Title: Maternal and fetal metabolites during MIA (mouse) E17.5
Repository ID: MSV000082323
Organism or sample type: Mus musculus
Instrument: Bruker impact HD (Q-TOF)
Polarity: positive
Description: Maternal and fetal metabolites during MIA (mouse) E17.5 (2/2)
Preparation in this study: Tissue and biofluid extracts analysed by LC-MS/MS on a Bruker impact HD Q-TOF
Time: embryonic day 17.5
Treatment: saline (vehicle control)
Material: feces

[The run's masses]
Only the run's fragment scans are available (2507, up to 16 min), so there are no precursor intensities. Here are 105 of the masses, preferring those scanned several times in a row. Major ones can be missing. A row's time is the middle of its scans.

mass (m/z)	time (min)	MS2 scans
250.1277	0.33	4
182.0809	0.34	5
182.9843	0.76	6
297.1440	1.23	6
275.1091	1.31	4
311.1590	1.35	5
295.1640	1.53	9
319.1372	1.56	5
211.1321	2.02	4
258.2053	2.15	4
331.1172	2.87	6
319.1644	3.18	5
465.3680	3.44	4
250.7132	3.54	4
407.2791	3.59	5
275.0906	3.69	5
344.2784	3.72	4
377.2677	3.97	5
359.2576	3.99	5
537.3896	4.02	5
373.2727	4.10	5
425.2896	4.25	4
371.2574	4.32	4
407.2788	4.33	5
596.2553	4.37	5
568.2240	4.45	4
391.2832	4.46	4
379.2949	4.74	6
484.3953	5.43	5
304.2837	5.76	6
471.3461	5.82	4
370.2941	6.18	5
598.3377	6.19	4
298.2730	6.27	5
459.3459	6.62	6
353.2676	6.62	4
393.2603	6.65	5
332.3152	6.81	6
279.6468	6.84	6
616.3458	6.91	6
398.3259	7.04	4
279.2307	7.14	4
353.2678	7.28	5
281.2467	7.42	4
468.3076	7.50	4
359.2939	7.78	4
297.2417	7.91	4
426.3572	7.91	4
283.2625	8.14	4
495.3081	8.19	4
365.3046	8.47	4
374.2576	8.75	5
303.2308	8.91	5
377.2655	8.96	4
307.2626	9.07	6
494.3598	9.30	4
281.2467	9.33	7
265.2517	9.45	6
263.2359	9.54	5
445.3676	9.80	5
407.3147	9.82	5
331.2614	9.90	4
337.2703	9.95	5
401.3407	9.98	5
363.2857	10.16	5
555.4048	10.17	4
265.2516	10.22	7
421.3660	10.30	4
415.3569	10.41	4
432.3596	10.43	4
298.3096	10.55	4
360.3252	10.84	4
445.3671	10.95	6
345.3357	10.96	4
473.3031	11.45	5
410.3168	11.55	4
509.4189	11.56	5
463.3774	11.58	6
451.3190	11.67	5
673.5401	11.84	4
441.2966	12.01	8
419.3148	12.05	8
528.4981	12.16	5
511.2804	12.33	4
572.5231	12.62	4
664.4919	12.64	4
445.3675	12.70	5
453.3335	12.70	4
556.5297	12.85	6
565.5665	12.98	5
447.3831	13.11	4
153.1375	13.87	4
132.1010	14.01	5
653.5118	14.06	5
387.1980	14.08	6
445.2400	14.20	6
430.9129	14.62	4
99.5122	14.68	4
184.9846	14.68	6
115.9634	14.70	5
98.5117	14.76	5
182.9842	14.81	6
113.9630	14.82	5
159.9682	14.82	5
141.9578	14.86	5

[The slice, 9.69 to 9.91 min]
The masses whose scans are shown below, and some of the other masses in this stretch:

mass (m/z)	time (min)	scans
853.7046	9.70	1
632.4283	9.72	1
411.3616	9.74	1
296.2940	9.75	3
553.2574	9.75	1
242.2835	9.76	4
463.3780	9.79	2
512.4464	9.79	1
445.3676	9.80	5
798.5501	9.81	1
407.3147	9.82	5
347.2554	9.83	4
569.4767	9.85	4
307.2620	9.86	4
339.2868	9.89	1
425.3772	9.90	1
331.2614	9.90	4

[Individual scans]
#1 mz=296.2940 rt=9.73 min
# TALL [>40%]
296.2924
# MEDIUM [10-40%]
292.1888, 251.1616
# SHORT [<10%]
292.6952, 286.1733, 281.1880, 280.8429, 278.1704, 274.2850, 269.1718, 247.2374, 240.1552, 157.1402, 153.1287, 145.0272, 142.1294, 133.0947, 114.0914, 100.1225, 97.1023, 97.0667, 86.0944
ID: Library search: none. No confident formula. Fragments with one fitting formula: 114.0914 C6H12NO+.

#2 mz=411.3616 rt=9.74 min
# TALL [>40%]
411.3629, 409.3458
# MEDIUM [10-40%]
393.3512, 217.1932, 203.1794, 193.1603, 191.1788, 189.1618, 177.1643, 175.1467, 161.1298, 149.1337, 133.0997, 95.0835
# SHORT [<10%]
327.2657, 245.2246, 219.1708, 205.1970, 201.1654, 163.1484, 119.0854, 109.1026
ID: Ion formula C29H47O+; adduct and structure open. This scan alone may not settle the call.

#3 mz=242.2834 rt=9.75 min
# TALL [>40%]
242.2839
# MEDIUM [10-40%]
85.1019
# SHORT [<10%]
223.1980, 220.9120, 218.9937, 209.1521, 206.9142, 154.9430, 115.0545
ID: Tentative composition C16H36N+.

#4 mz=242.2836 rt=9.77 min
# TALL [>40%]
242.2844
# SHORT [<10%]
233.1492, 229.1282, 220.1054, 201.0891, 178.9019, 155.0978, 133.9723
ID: Tentative composition C16H36N+.

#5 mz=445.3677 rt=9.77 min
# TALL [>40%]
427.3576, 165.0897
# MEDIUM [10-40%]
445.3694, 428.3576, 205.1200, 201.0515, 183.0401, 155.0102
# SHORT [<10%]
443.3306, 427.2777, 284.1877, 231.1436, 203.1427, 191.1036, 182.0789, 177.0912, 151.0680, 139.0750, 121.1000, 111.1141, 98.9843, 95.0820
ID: Ion formula C29H49O3+; adduct and structure open. This scan alone may not settle the call.

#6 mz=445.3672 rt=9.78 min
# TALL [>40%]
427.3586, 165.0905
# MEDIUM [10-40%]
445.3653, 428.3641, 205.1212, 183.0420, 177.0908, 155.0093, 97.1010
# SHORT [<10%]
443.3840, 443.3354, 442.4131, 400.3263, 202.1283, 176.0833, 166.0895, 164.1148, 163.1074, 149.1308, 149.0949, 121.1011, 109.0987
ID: Ion formula C29H49O3+; adduct and structure open. This scan alone may not settle the call.

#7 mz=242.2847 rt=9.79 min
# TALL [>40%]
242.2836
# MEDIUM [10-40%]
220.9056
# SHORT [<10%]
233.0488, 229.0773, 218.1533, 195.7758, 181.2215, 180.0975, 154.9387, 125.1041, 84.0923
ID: Tentative composition C16H36N+. This scan alone may not settle the call.

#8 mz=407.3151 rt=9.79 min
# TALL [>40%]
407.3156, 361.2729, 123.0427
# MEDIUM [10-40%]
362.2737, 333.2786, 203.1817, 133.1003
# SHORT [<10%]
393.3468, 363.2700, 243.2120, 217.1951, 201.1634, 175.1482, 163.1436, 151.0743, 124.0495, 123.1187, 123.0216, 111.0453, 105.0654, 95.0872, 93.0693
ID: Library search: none. No confident formula. Mass differences fit C2H6O to 361.2729. Fragments with one fitting formula: 163.1436 C7H19N2O2+, 133.1003 C10H13+, 124.0495 C5H6N3O+, 105.0654 C3H9N2O2+, 93.0693 C7H9+.

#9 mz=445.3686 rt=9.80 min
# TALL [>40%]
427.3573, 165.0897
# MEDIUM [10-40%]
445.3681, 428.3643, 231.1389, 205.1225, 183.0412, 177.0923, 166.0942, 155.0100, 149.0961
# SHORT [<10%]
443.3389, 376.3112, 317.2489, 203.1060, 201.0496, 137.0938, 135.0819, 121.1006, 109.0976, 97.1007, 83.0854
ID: Fragment formulas: 427.3573 C29H47O2+, 205.1225 C13H17O2+, 203.1060 C13H15O2+, 165.0897 C10H13O2+, 149.0961 C10H13O+, 83.0854 C6H11+. C29H49O3+; most likely C29H48O3 as [M+H]+. No structure assigned. Estimated probability 0.77.

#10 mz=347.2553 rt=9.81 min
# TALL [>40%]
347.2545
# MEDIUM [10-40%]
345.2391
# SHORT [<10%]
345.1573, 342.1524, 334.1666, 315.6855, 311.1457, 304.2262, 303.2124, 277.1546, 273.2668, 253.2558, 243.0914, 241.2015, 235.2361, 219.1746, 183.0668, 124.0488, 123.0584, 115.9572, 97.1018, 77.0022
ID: Tentative composition C20H36NaO3+. This ion alone may not settle the call.

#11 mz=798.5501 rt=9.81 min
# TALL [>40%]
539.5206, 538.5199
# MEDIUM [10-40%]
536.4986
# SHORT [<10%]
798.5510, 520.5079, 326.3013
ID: Assigned product ions: 538.5199 C34H68NO3+, 520.5079 C34H66NO2+. C40H81NO12P+; most likely C40H80NO12P as [M+H]+. No structure assigned. Estimated probability 0.93.

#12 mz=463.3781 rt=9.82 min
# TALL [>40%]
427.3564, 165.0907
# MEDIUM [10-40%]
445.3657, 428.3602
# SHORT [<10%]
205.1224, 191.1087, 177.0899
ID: Assigned product ions: 445.3657 C29H49O3+, 427.3564 C29H47O2+, 205.1224 C13H17O2+, 165.0907 C10H13O2+. [M+H]+ of C29H50O4; a weak lead is Cc1c(C)c2c(c(C)c1O)CCC(C)(CCCC(C)CCCC(C)(O)CCCC(C)(C)O)O2 or something close to it. Estimated probability 0.51.
Possible structures for C29H50O4 [M+H]+ (probability):
- Cc1c(C)c2c(c(C)c1O)CCC(C)(CCCC(C)CCCC(C)(O)CCCC(C)(C)O)O2: 0.37
- CC1=C(C)C(=O)C(CCC(C)(O)CCCC(C)CCCC(C)CCCC(C)(C)O)=C(C)C1=O: 0.10
- Cc1c(C)c2c(c(C)c1O)CCC(C)(CCCC(C)CC(O)CC(C)CCCC(C)(C)O)O2: 0.09
- Cc1c(C)c2c(c(C)c1O)CC(O)C(C)(CCCC(C)CCCC(C)CCCC(C)CO)O2 (in silico): 0.04
- other: 0.40

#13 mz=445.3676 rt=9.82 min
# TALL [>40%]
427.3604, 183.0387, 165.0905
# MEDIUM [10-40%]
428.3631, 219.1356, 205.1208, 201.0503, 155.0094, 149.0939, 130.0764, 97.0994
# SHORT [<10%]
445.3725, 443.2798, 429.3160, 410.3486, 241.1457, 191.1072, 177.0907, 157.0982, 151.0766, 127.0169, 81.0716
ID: Elutes with scan 12, and together they fit one molecule, C29H50O4, as [M+H]+ there and [M+H-H2O]+ here. That would make the ion C29H49O3+.

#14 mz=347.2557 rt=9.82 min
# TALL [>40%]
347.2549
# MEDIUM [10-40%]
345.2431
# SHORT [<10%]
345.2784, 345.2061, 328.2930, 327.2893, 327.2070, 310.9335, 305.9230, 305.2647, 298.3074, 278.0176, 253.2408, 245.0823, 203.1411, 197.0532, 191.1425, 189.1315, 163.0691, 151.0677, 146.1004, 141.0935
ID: Tentative composition C20H36NaO3+. This ion alone may not settle the call.

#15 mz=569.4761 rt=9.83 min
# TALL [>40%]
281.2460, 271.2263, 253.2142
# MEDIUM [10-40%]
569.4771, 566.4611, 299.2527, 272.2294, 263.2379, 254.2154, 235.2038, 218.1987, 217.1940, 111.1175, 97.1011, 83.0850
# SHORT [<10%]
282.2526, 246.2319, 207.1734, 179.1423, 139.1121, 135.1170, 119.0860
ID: Fragment formulas: 281.2460 C18H33O2+, 271.2263 C16H31O3+, 253.2142 C16H29O2+, 235.2038 C16H27O+, 217.1940 C16H25+, 97.1011 C7H13+. Tentative composition C34H65O6+. Estimated probability 0.69.

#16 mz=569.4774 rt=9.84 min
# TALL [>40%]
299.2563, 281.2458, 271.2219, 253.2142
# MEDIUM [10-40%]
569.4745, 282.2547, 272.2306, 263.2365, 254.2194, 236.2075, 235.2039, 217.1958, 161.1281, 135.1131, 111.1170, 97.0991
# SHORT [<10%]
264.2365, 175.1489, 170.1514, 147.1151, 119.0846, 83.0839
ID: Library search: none. No confident formula. Fragments with one fitting formula: 161.1281 C7H17N2O2+, 119.0846 C9H11+, 111.1170 C8H15+.

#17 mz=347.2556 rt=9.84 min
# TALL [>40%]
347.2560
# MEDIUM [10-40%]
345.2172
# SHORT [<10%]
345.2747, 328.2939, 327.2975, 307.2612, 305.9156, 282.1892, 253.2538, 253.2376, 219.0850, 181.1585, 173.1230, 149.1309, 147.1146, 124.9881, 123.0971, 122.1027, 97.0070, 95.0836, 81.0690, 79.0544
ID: Ion formula C20H36NaO3+; adduct and structure open. This ion alone may not settle the call.

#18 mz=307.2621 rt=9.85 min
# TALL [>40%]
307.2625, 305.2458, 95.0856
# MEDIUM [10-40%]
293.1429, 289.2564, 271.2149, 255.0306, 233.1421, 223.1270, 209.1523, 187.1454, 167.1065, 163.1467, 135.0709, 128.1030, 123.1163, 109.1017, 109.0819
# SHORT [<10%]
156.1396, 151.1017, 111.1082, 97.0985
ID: Fragments: 167.1065 C10H15O2+, 123.1163 C9H15+, 95.0856 C7H11+. Ion formula C20H35O2+; adduct and structure open.

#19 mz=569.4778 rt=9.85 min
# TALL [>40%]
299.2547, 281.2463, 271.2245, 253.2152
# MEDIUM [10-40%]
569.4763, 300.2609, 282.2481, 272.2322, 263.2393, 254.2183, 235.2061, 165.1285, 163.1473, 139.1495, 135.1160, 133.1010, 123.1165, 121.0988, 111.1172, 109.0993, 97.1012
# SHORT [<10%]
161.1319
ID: Peaks explained: 281.2463 C18H33O2+, 271.2245 C16H31O3+, 253.2152 C16H29O2+, 135.1160 C10H15+, 123.1165 C9H15+, 97.1012 C7H13+. Tentative composition C34H65O6+. Estimated probability 0.69.

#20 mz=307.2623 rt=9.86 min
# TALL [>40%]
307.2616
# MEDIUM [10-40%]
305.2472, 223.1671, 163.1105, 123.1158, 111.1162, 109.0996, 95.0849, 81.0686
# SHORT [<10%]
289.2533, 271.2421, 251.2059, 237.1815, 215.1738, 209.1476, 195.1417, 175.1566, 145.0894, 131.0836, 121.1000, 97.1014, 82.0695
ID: Fragment formulas: 123.1158 C9H15+, 95.0849 C7H11+, 81.0686 C6H9+. Ion formula C20H35O2+; adduct and structure open.

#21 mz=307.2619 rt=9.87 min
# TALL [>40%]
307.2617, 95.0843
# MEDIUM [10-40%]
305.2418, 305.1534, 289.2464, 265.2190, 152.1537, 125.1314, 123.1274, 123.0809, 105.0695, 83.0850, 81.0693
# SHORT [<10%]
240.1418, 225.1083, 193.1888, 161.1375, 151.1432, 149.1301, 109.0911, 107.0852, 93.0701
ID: Peaks explained: 95.0843 C7H11+, 81.0693 C6H9+. Ion formula C20H35O2+; adduct and structure open.

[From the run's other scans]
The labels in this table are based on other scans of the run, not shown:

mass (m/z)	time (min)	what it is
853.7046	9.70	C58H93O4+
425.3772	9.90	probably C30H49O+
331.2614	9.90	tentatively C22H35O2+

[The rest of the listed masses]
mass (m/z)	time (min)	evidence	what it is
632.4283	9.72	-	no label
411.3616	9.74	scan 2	probably C29H47O+
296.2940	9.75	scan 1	no label
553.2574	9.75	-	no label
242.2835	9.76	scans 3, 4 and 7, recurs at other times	tentatively C16H36N+ (perhaps background, or a peak's tail)
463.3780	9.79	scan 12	tentatively Cc1c(C)c2c(c(C)c1O)CCC(C)(CCCC(C)CCCC(C)(O)CCCC(C)(C)O)O2 or an isomer, C29H50O4 [M+H]+
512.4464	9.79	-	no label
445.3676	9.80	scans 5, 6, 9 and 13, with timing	probably [M+H-H2O]+ of the molecule that gives 463.3780 (C29H50O4)
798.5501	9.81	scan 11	probably C40H80NO12P [M+H]+
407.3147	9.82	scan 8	no label
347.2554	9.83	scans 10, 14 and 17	tentatively C20H36NaO3+
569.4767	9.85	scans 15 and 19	tentatively C34H65O6+
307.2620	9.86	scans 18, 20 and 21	probably C20H35O2+
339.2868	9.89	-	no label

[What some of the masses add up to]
- At 9.79 min, 2 masses probably come from one molecule, tentatively Cc1c(C)c2c(c(C)c1O)CCC(C)(CCCC(C)CCCC(C)(O)CCCC(C)(C)O)O2 or an isomer (C29H50O4): 463.3780 [M+H]+ and 445.3676 [M+H-H2O]+.